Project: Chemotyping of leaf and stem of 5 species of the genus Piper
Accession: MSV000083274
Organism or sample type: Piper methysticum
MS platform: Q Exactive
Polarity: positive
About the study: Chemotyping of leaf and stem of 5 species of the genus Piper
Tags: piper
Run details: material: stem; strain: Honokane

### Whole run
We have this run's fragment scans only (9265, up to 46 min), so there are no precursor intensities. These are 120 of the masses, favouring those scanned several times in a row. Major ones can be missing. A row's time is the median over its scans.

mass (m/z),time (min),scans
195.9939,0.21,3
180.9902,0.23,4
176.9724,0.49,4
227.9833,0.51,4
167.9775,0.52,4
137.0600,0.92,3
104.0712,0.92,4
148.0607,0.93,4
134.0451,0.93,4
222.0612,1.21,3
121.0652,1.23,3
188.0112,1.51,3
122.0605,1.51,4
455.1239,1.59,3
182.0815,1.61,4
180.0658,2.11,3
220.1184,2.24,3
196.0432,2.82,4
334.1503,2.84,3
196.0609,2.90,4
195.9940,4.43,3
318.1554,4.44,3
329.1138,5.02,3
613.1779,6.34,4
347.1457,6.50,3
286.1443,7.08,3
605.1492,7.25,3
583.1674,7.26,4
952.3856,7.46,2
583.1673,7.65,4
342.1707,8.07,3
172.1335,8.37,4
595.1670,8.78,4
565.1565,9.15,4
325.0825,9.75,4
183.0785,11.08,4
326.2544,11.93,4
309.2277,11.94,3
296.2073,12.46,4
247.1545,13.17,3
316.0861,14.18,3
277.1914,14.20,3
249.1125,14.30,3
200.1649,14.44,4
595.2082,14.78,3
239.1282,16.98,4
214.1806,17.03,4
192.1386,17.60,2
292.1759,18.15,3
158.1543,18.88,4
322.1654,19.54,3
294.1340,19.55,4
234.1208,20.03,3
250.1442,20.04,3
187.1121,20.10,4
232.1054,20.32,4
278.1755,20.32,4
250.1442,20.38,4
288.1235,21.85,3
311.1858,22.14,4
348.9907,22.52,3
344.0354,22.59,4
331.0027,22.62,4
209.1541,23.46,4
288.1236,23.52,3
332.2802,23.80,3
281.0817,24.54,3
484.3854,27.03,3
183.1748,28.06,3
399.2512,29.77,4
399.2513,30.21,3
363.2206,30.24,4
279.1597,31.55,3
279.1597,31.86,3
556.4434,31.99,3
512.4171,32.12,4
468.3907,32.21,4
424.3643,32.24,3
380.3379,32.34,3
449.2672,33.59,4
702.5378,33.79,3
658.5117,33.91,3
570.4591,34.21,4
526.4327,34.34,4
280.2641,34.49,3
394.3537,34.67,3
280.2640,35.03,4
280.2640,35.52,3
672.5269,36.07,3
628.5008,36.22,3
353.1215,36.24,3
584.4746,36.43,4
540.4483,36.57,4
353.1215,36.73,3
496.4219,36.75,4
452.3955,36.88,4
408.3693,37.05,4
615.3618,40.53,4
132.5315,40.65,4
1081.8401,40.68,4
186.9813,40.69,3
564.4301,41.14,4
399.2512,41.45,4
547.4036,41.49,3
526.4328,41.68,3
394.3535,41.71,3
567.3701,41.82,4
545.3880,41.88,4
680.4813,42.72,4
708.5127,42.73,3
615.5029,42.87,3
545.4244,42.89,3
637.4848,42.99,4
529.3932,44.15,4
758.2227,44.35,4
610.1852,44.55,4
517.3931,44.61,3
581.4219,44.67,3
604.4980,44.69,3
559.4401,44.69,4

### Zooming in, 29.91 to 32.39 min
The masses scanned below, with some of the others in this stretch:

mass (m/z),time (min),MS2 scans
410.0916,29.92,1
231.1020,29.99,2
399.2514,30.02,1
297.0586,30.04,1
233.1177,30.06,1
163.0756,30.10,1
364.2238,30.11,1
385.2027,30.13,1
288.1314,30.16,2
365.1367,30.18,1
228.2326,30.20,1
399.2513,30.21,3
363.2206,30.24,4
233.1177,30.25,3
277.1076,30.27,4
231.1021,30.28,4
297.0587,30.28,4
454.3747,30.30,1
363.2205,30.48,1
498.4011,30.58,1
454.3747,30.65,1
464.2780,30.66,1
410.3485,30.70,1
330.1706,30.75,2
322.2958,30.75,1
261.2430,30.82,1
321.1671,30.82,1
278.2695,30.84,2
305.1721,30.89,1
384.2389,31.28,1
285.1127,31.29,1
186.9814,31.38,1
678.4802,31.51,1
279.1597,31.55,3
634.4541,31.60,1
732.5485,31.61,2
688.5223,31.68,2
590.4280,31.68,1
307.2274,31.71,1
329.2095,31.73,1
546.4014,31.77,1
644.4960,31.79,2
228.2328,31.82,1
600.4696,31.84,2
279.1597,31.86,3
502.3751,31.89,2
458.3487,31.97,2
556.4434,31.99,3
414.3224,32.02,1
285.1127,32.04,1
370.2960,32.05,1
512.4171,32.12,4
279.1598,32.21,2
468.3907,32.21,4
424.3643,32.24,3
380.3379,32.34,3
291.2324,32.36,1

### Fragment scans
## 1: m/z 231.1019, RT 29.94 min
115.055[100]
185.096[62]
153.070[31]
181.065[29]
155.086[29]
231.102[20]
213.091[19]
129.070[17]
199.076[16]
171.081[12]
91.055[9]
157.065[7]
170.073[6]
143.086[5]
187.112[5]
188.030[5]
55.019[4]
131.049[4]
Level 2: Kawain | C14H14O3 | [M+H]+ | COC1=CC(=O)OC(C=Cc2ccccc2)C1 Stereochemistry is not determined. Belongs to Phenylpropanoids and polyketides > Kavalactones.
Peak formulas, by exact mass:
m/z 231.102 C14H15O3+ (precursor)
m/z 213.091 C14H13O2+ loss of H2O
m/z 199.076 C13H11O2+ loss of CH4O
m/z 187.112 C13H15O+ loss of CO2
m/z 185.096 C13H13O+ loss of CH2O2
m/z 181.065 C13H9O+
m/z 171.081 C12H11O+ loss of C2H4O2
m/z 157.065 C11H9O+ loss of C3H6O2
m/z 155.086 C12H11+ loss of C2H4O3
m/z 153.070 C12H9+ loss of C2H6O3
m/z 143.086 C11H11+ loss of C3H4O3
m/z 131.049 C9H7O+
m/z 129.070 C10H9+
m/z 115.055 C9H7+
m/z 91.055 C7H7+ benzyl/tropylium
m/z 55.019 C3H3O+

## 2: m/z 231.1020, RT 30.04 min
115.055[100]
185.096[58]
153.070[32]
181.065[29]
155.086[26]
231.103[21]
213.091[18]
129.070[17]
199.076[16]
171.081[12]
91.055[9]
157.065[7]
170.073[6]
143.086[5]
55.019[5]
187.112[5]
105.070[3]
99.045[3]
Putatively Kawain (C14H14O3, [M+H]+): COC1=CC(=O)OC(C=Cc2ccccc2)C1 No standard was run, so an isomer is possible.
Peak formulas, by exact mass:
m/z 231.103 C14H15O3+ (precursor)
m/z 213.091 C14H13O2+ loss of H2O
m/z 199.076 C13H11O2+ loss of CH4O
m/z 187.112 C13H15O+ loss of CO2
m/z 185.096 C13H13O+ loss of CH2O2
m/z 181.065 C13H9O+
m/z 171.081 C12H11O+ loss of C2H4O2
m/z 157.065 C11H9O+ loss of C3H6O2
m/z 155.086 C12H11+ loss of C2H4O3
m/z 153.070 C12H9+ loss of C2H6O3
m/z 143.086 C11H11+ loss of C3H4O3
m/z 129.070 C10H9+
m/z 115.055 C9H7+
m/z 99.045 C5H7O2+
m/z 91.055 C7H7+ benzyl/tropylium
m/z 55.019 C3H3O+

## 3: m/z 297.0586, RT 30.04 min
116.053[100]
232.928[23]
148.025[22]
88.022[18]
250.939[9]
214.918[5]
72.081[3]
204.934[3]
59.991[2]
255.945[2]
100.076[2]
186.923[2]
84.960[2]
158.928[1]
C10H20N2S4, seen as [M+H]+. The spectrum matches Disulfiram, CCN(CC)C(=S)SSC(=S)N(CC)CC (MSI level 2).

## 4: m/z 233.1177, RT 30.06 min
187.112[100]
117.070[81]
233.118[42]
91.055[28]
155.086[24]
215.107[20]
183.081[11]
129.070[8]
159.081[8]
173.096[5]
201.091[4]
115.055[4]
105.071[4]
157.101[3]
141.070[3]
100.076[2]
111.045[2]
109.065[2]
[M+H]+, C14H16O3, COC1=CC(=O)OC(CCc2ccccc2)C1, Dihydrokavain [level 2]. Compound class: Phenylpropanoids and polyketides / Kavalactones.
Peak formulas, by exact mass:
m/z 233.118 C14H17O3+ (precursor)
m/z 215.107 C14H15O2+ loss of H2O
m/z 201.091 C13H13O2+ loss of CH4O
m/z 187.112 C13H15O+ loss of CH2O2
m/z 183.081 C13H11O+
m/z 173.096 C12H13O+ loss of C2H4O2
m/z 159.081 C11H11O+ loss of C3H6O2
m/z 157.101 C12H13+ loss of C2H4O3
m/z 155.086 C12H11+ loss of C2H6O3
m/z 141.070 C11H9+ loss of C3H8O3
m/z 129.070 C10H9+
m/z 117.070 C9H9+
m/z 115.055 C9H7+
m/z 111.045 C6H7O2+
m/z 109.065 C7H9O+
m/z 105.071 C8H9+ (*CCc1ccccc1)
m/z 91.055 C7H7+ benzyl/tropylium

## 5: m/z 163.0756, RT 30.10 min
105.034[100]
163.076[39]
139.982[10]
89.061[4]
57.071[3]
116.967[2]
Likely formula C10H10O2 ([M+H]+, ion C10H11O2+). Confidence 0.93.
Chance of each structure for C10H10O2 [M+H]+:
0.33 Allyl benzoate, C=CCOC(=O)c1ccccc1
0.10 1-hexa-1,3,5-triynoxybutan-2-ol, C#CC#CC#COCC(O)CC
0.06 Benzoylacetone, CC(=O)CC(=O)c1ccccc1
0.51 none of these
Peak formulas, by exact mass:
m/z 163.076 C10H11O2+ (precursor)
m/z 105.034 C7H5O+ loss of C3H6O

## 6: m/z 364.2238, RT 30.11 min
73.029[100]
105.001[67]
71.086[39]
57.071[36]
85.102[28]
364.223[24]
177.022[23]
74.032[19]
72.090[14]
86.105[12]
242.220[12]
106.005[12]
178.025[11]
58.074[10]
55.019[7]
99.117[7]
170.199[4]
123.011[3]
Best ion formula, uncertain: C18H35O5S+. What was isolated is the M+1 isotope of that ion. Confidence 0.75.

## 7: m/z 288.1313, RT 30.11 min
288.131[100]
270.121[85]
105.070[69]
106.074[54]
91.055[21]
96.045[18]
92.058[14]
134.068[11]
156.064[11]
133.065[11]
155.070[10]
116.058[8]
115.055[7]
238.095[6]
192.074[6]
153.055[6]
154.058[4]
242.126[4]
Precursor loses H2O to 270.121. Fragments with one fitting formula: 155.070 C8H11O3+, 153.055 C8H9O3+, 115.055 C9H7+, 105.070 C8H9+, 96.045 C5H6NO+, 91.055 C7H7+. Often a marker: 91.055 (benzyl or tropylium); isomers are possible.

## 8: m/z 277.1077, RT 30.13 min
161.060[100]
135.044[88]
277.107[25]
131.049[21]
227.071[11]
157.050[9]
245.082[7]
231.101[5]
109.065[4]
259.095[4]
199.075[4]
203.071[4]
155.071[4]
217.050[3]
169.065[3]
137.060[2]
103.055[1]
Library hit: 7,8-dihydromethysticin; C15H16O5; [M+H]+; COC1=CC(=O)OC(CCc2ccc3c(c2)OCO3)C1. A positional isomer or stereoisomer could give the same spectrum.
Peak formulas, by exact mass:
m/z 277.107 C15H17O5+ (precursor)
m/z 245.082 C14H13O4+ loss of CH4O
m/z 227.071 C14H11O3+
m/z 217.050 C12H9O4+ loss of C3H8O
m/z 203.071 C12H11O3+ loss of C3H6O2
m/z 199.075 C13H11O2+ loss of C2H6O3
m/z 169.065 C12H9O+
m/z 161.060 C10H9O2+
m/z 155.071 C8H11O3+ (*CCC1CC(OC)=CC(=O)O1)
m/z 137.060 C8H9O2+ (*Cc1ccc2c(c1)OCO2)
m/z 135.044 C8H7O2+ methylenedioxybenzyl or methoxybenzoyl
m/z 131.049 C9H7O+
m/z 109.065 C7H9O+
m/z 103.055 C8H7+

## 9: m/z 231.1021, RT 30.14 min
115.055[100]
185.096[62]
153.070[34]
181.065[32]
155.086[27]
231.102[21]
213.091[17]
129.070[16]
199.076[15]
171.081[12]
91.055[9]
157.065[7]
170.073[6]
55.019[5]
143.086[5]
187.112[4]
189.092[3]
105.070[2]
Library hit: Kawain; C14H14O3; [M+H]+; COC1=CC(=O)OC(C=Cc2ccccc2)C1. A positional isomer or stereoisomer could give the same spectrum.
Peak formulas, by exact mass:
m/z 231.102 C14H15O3+ (precursor)
m/z 213.091 C14H13O2+ loss of H2O
m/z 199.076 C13H11O2+ loss of CH4O
m/z 189.092 C12H13O2+ loss of C2H2O
m/z 187.112 C13H15O+ loss of CO2
m/z 185.096 C13H13O+ loss of CH2O2
m/z 181.065 C13H9O+
m/z 171.081 C12H11O+ loss of C2H4O2
m/z 157.065 C11H9O+ loss of C3H6O2
m/z 155.086 C12H11+ loss of C2H4O3
m/z 153.070 C12H9+ loss of C2H6O3
m/z 143.086 C11H11+ loss of C3H4O3
m/z 129.070 C10H9+
m/z 115.055 C9H7+
m/z 91.055 C7H7+ benzyl/tropylium
m/z 55.019 C3H3O+

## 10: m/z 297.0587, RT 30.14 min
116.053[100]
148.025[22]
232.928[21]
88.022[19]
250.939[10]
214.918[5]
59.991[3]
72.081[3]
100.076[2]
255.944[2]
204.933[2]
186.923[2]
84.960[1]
Disulfiram, C10H20N2S4, [M+H]+, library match (level 2). SMILES CCN(CC)C(=S)SSC(=S)N(CC)CC. Belongs to Organic nitrogen compounds / Organonitrogen compounds.

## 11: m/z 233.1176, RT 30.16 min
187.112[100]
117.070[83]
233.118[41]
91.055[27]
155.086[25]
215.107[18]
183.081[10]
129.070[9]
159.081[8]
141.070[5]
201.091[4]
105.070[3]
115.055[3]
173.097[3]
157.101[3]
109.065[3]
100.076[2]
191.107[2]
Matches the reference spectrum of Dihydrokavain. Formula C14H16O3, ion [M+H]+, structure COC1=CC(=O)OC(CCc2ccccc2)C1. (Phenylpropanoids and polyketides > Kavalactones).
Peak formulas, by exact mass:
m/z 233.118 C14H17O3+ (precursor)
m/z 215.107 C14H15O2+ loss of H2O
m/z 201.091 C13H13O2+ loss of CH4O
m/z 191.107 C12H15O2+ loss of C2H2O
m/z 187.112 C13H15O+ loss of CH2O2
m/z 183.081 C13H11O+
m/z 173.097 C12H13O+ loss of C2H4O2
m/z 159.081 C11H11O+ loss of C3H6O2
m/z 157.101 C12H13+ loss of C2H4O3
m/z 155.086 C12H11+ loss of C2H6O3
m/z 141.070 C11H9+ loss of C3H8O3
m/z 129.070 C10H9+
m/z 117.070 C9H9+
m/z 115.055 C9H7+
m/z 109.065 C7H9O+
m/z 105.070 C8H9+ (*CCc1ccccc1)
m/z 91.055 C7H7+ benzyl/tropylium

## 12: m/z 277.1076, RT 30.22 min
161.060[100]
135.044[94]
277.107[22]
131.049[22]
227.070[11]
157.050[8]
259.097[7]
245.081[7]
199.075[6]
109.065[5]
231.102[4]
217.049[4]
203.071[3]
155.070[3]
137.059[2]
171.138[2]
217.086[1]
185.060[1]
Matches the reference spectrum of 7,8-dihydromethysticin. Formula C15H16O5, ion [M+H]+, structure COC1=CC(=O)OC(CCc2ccc3c(c2)OCO3)C1. Stereochemistry is not determined.
Peak formulas, by exact mass:
m/z 277.107 C15H17O5+ (precursor)
m/z 259.097 C15H15O4+ loss of H2O
m/z 245.081 C14H13O4+ loss of CH4O
m/z 231.102 C14H15O3+ loss of CH2O2
m/z 227.070 C14H11O3+
m/z 217.086 C13H13O3+ loss of C2H4O2
m/z 217.049 C12H9O4+ loss of C3H8O
m/z 203.071 C12H11O3+ loss of C3H6O2
m/z 199.075 C13H11O2+ loss of C2H6O3
m/z 185.060 C12H9O2+ loss of C3H8O3
m/z 161.060 C10H9O2+
m/z 155.070 C8H11O3+ (*CCC1CC(OC)=CC(=O)O1)
m/z 137.059 C8H9O2+ (*Cc1ccc2c(c1)OCO2)
m/z 135.044 C8H7O2+ methylenedioxybenzyl or methoxybenzoyl
m/z 131.049 C9H7O+
m/z 109.065 C7H9O+

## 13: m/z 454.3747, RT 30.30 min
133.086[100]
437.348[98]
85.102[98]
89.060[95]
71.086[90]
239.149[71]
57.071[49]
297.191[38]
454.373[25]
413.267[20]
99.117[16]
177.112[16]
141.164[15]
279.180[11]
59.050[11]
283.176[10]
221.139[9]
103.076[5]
Likely formula C23H48O7 ([M+NH4]+, ion C23H52NO7+). Confidence 0.98.
Chance of each structure for C23H48O7 [M+NH4]+:
0.17 CCCCCCCCCCOCC(C)OCCOCCOCCOCCOCCO (in silico)
0.83 none of these
Peak formulas, by exact mass:
m/z 454.373 C23H52NO7+ (precursor)
m/z 437.348 C23H49O7+ loss of NH3
m/z 297.191 C13H29O7+
m/z 283.176 C12H27O7+
m/z 239.149 C10H23O6+
m/z 221.139 C10H21O5+
m/z 177.112 C8H17O4+
m/z 141.164 C10H21+
m/z 133.086 C6H13O3+
m/z 103.076 C5H11O2+
m/z 99.117 C7H15+
m/z 89.060 C4H9O2+
m/z 85.102 C6H13+
m/z 71.086 C5H11+
m/z 59.050 C3H7O+
m/z 57.071 C4H9+

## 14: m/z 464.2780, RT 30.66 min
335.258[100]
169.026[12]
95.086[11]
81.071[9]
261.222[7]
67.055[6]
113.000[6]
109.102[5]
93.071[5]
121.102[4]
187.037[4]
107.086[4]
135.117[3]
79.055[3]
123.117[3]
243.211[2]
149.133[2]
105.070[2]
Ion formula C22H43NO7P+; adduct and structure open. Confidence 1.00. Likely class: Glycerophospholipids.
Peak formulas, by exact mass:
m/z 335.258 C21H35O3+
m/z 261.222 C18H29O+
m/z 187.037 C4H12O6P+
m/z 169.026 C4H10O5P+
m/z 121.102 C9H13+
m/z 113.000 CH6O4P+
m/z 109.102 C8H13+
m/z 95.086 C7H11+
m/z 93.071 C7H9+
m/z 81.071 C6H9+
m/z 67.055 C5H7+

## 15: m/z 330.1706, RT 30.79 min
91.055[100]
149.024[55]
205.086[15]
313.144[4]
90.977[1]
Ion formula C19H24NO4+; adduct and structure open. Confidence 1.00. Likely class: Benzene and substituted derivatives.
Peak formulas, by exact mass:
m/z 205.086 C12H13O3+
m/z 149.024 C8H5O3+
m/z 91.055 C7H7+

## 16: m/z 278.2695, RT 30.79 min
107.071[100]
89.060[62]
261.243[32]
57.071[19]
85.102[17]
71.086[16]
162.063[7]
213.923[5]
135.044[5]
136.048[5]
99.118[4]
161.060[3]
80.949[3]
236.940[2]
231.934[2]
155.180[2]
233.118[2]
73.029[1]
Likely formula C15H32O3 ([M+NH4]+, ion C15H36NO3+). Confidence 0.94. Likely class: Organooxygen compounds.
Chance of each structure for C15H32O3 [M+NH4]+:
0.40 2-(2-undecoxyethoxy)ethanol, CCCCCCCCCCCOCCOCCO
0.05 2-[2-(9-methyldecoxy)ethoxy]ethanol, CC(C)CCCCCCCCOCCOCCO
0.55 none of these
Peak formulas, by exact mass:
m/z 261.243 C15H33O3+ loss of NH3
m/z 107.071 C4H11O3+
m/z 85.102 C6H13+
m/z 71.086 C5H11+
m/z 57.071 C4H9+

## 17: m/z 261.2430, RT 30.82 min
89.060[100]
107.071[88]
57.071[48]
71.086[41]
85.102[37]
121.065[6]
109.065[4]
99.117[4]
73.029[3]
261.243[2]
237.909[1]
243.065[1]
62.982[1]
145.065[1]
Comes out with scan 16, and together they fit one molecule, C15H32O3, as [M+NH4]+ there and [M+H]+ here. [M+H]+ of C15H32O3; probably 2-(2-undecoxyethoxy)ethanol, CCCCCCCCCCCOCCOCCO or a near isomer. Confidence 0.74. Likely class: Organooxygen compounds.
Peak formulas, by exact mass:
m/z 261.243 C15H33O3+ (precursor)
m/z 107.071 C4H11O3+
m/z 99.117 C7H15+
m/z 85.102 C6H13+
m/z 71.086 C5H11+
m/z 57.071 C4H9+

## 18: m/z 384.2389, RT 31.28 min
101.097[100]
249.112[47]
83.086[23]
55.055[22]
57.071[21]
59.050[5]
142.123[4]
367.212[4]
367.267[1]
Putatively Bis(2-butoxyethyl) phthalate (C20H30O6, [M+NH4]+): C(CC)COCCOC(=O)c1ccccc1C(=O)OCCOCCCC Stereochemistry is not determined.
Peak formulas, by exact mass:
m/z 142.123 C8H16NO+
m/z 101.097 C6H13O+ (*CCOCCCC)
m/z 83.086 C6H11+
m/z 59.050 C3H7O+
m/z 57.071 C4H9+ (*CCCC)
m/z 55.055 C4H7+

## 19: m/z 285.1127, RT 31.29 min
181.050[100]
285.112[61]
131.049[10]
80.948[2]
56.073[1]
Likely formula C17H16O4 ([M+H]+, ion C17H17O4+). Confidence 0.72.
Chance of each structure for C17H16O4 [M+H]+:
0.07 Flavokawain b, COc1cc(O)c(C(=O)C=Cc2ccccc2)c(OC)c1
0.06 Alpinetin Methyl Ether, COc1cc(OC)c2c(c1)OC(c1ccccc1)CC2=O
0.04 2',4'-dihydroxy-3'-methyl-6'-methoxychalcone, COc1cc(O)c(C)c(O)c1C(=O)C=Cc1ccccc1
0.83 none of these
Peak formulas, by exact mass:
m/z 285.112 C17H17O4+ (precursor)
m/z 181.050 C9H9O4+
m/z 131.049 C9H7O+

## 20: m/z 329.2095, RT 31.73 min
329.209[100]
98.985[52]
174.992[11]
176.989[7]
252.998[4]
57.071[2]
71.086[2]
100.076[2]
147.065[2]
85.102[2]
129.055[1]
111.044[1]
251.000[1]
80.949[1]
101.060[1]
Ion formula C19H30NaO3+; adduct and structure open. Another ion of the same compound would help confirm this. Confidence 0.98.
Peak formulas, by exact mass:
m/z 329.209 C19H30NaO3+ (precursor)
m/z 71.086 C5H11+
m/z 57.071 C4H9+

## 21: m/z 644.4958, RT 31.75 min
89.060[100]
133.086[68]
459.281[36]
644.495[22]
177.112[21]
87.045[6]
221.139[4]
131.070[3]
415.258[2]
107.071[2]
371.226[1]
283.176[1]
Likely formula C32H66O11 ([M+NH4]+, ion C32H70NO11+). Confidence 0.90. Likely class: Organooxygen compounds.
Chance of each structure for C32H66O11 [M+NH4]+:
0.37 CCCCCCCCCCCCOCCOCCOCCOCCOCCOCCOCCOCCOCCOCCO
0.06 CC(C)CC(C)CC(CC(C)C)OCCOCCOCCOCCOCCOCCOCCOCCOCCOCCO
0.04 CCCCCCCCCCC(C)OCCOCCOCCOCCOCCOCCOCCOCCOCCOCCO (in silico)
0.53 none of these
Peak formulas, by exact mass:
m/z 644.495 C32H70NO11+ (precursor)
m/z 459.281 C20H43O11+
m/z 221.139 C10H21O5+
m/z 177.112 C8H17O4+
m/z 133.086 C6H13O3+
m/z 89.060 C4H9O2+
m/z 87.045 C4H7O2+

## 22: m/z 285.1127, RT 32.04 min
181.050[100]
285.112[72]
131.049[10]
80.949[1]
Likely formula C17H16O4 ([M+H]+, ion C17H17O4+). Confidence 0.72.
Chance of each structure for C17H16O4 [M+H]+:
0.07 Flavokawain b, COc1cc(O)c(C(=O)C=Cc2ccccc2)c(OC)c1
0.06 Alpinetin Methyl Ether, COc1cc(OC)c2c(c1)OC(c1ccccc1)CC2=O
0.04 2',4'-dihydroxy-3'-methyl-6'-methoxychalcone, COc1cc(O)c(C)c(O)c1C(=O)C=Cc1ccccc1
0.83 none of these
Peak formulas, by exact mass:
m/z 285.112 C17H17O4+ (precursor)
m/z 181.050 C9H9O4+
m/z 131.049 C9H7O+

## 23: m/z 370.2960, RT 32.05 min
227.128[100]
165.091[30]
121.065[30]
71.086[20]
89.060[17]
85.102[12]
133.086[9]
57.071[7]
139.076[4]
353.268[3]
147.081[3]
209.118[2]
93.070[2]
Likely formula C21H36O4 ([M+NH4]+, ion C21H40NO4+). Confidence 0.97. Likely class: Phenol ethers.
Chance of each structure for C21H36O4 [M+NH4]+:
0.29 CCCCCCC(C)(C)c1ccc(OCCOCCOCCO)cc1
0.71 none of these
Peak formulas, by exact mass:
m/z 227.128 C12H19O4+
m/z 165.091 C10H13O2+
m/z 139.076 C8H11O2+
m/z 121.065 C8H9O+
m/z 85.102 C6H13+
m/z 71.086 C5H11+
m/z 57.071 C4H9+

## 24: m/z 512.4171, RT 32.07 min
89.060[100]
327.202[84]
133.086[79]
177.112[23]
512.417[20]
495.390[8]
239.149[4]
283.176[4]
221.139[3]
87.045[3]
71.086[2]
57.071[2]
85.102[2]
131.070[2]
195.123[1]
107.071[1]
Likely formula C26H54O8 ([M+NH4]+, ion C26H58NO8+). Confidence 0.96. Likely class: Organooxygen compounds.
Peak formulas, by exact mass:
m/z 512.417 C26H58NO8+ (precursor)
m/z 495.390 C26H55O8+ loss of NH3
m/z 327.202 C14H31O8+
m/z 283.176 C12H27O7+
m/z 239.149 C10H23O6+
m/z 177.112 C8H17O4+
m/z 133.086 C6H13O3+
m/z 89.060 C4H9O2+

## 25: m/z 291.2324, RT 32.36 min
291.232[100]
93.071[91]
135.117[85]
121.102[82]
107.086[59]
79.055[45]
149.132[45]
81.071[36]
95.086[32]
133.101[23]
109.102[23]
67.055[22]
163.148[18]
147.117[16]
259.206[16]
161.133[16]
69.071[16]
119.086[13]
Ion formula C19H31O2+; adduct and structure open. Confidence 1.00. Likely class: Fatty Acyls.
Peak formulas, by exact mass:
m/z 291.232 C19H31O2+ (precursor)
m/z 259.206 C18H27O+ loss of CH4O
m/z 163.148 C12H19+
m/z 161.133 C12H17+
m/z 149.132 C11H17+
m/z 147.117 C11H15+
m/z 135.117 C10H15+
m/z 133.101 C10H13+
m/z 121.102 C9H13+
m/z 119.086 C9H11+
m/z 109.102 C8H13+
m/z 107.086 C8H11+
m/z 95.086 C7H11+
m/z 93.071 C7H9+
m/z 81.071 C6H9+
m/z 79.055 C6H7+
m/z 69.071 C5H9+
m/z 67.055 C5H7+

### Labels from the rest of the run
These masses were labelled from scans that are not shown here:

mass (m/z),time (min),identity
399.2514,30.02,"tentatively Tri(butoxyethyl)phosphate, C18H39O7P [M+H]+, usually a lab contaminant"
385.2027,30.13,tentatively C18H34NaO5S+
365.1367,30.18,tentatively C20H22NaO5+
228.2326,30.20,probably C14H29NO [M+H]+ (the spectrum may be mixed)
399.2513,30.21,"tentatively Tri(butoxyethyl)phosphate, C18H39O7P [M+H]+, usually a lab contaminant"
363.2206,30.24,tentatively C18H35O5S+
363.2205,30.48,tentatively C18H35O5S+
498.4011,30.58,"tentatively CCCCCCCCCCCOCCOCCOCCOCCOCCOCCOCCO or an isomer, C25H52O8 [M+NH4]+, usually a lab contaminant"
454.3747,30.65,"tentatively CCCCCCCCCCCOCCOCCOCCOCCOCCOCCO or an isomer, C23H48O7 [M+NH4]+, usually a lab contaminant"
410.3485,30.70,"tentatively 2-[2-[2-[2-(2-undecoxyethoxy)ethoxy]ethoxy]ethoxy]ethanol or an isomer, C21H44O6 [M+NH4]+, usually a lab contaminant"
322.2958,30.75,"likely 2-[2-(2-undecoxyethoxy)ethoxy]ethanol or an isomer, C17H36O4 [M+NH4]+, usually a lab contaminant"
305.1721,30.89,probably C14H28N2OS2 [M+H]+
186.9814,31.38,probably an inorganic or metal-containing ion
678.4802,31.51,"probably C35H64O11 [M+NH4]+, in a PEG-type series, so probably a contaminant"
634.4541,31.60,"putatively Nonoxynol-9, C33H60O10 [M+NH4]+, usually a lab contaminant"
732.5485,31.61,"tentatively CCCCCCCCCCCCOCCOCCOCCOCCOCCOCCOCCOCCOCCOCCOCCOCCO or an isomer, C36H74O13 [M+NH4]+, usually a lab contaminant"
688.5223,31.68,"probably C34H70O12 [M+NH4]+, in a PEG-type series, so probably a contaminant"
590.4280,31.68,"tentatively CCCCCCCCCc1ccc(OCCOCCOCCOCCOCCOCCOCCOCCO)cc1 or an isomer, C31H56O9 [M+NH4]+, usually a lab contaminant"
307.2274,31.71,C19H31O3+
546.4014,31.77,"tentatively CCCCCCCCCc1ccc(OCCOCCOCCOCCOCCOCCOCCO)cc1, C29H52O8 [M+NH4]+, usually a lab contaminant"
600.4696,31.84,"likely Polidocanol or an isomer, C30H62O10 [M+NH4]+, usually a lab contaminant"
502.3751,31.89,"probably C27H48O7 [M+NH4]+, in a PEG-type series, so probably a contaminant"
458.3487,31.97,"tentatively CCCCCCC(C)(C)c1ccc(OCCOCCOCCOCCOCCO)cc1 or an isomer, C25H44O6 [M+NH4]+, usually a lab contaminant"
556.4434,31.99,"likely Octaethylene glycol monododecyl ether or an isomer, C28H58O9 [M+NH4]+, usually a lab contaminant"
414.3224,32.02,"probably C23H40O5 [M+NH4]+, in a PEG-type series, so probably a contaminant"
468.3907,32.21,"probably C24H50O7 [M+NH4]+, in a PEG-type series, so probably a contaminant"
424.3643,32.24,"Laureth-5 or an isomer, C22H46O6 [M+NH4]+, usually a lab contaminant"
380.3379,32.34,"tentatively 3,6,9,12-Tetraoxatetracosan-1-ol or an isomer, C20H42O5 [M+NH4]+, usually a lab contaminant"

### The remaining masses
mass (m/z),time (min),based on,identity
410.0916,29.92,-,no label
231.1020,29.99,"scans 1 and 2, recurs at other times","putatively Kawain, C14H14O3 [M+H]+ (perhaps background, or a peak's tail)"
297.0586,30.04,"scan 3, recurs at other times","putatively Disulfiram, C10H20N2S4 [M+H]+ (perhaps background, or a peak's tail)"
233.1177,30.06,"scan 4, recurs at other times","putatively Dihydrokavain, C14H16O3 [M+H]+ (perhaps background, or a peak's tail)"
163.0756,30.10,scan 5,probably C10H10O2 [M+H]+
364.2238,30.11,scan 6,perhaps an isotope peak of C18H35O5S+
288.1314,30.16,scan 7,no label
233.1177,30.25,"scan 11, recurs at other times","putatively Dihydrokavain, C14H16O3 [M+H]+ (perhaps background, or a peak's tail)"
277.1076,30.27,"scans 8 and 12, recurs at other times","putatively 7,8-dihydromethysticin, C15H16O5 [M+H]+ (perhaps background, or a peak's tail)"
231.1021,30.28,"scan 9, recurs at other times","putatively Kawain, C14H14O3 [M+H]+ (perhaps background, or a peak's tail)"
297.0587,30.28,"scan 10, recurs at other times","putatively Disulfiram, C10H20N2S4 [M+H]+ (perhaps background, or a peak's tail)"
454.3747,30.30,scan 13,probably C23H48O7 [M+NH4]+
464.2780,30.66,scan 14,C22H43NO7P+
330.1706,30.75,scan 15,C19H24NO4+
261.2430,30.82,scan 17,"likely 2-(2-undecoxyethoxy)ethanol or an isomer, C15H32O3 [M+H]+, usually a lab contaminant"
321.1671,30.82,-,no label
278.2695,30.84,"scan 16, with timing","probably [M+NH4]+ of the molecule that gives 261.2430 (likely 2-(2-undecoxyethoxy)ethanol or an isomer), usually a lab contaminant"
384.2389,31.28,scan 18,"putatively Bis(2-butoxyethyl) phthalate, C20H30O6 [M+NH4]+, usually a lab contaminant"
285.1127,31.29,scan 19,probably C17H16O4 [M+H]+
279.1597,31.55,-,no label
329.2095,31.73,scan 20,probably C19H30NaO3+
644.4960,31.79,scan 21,"probably C32H66O11 [M+NH4]+, in a PEG-type series, so probably a contaminant"
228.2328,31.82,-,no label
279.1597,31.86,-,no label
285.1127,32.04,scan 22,probably C17H16O4 [M+H]+
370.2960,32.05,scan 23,"probably C21H36O4 [M+NH4]+, in a PEG-type series, so probably a contaminant"
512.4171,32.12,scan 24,"probably C26H54O8 [M+NH4]+, in a PEG-type series, so probably a contaminant"
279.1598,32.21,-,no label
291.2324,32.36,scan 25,C19H31O2+

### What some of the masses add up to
- At 30.82 min, 2 masses probably come from one molecule, likely 2-(2-undecoxyethoxy)ethanol or an isomer (C15H32O3), usually a lab contaminant: 261.2430 [M+H]+ and 278.2695 [M+NH4]+.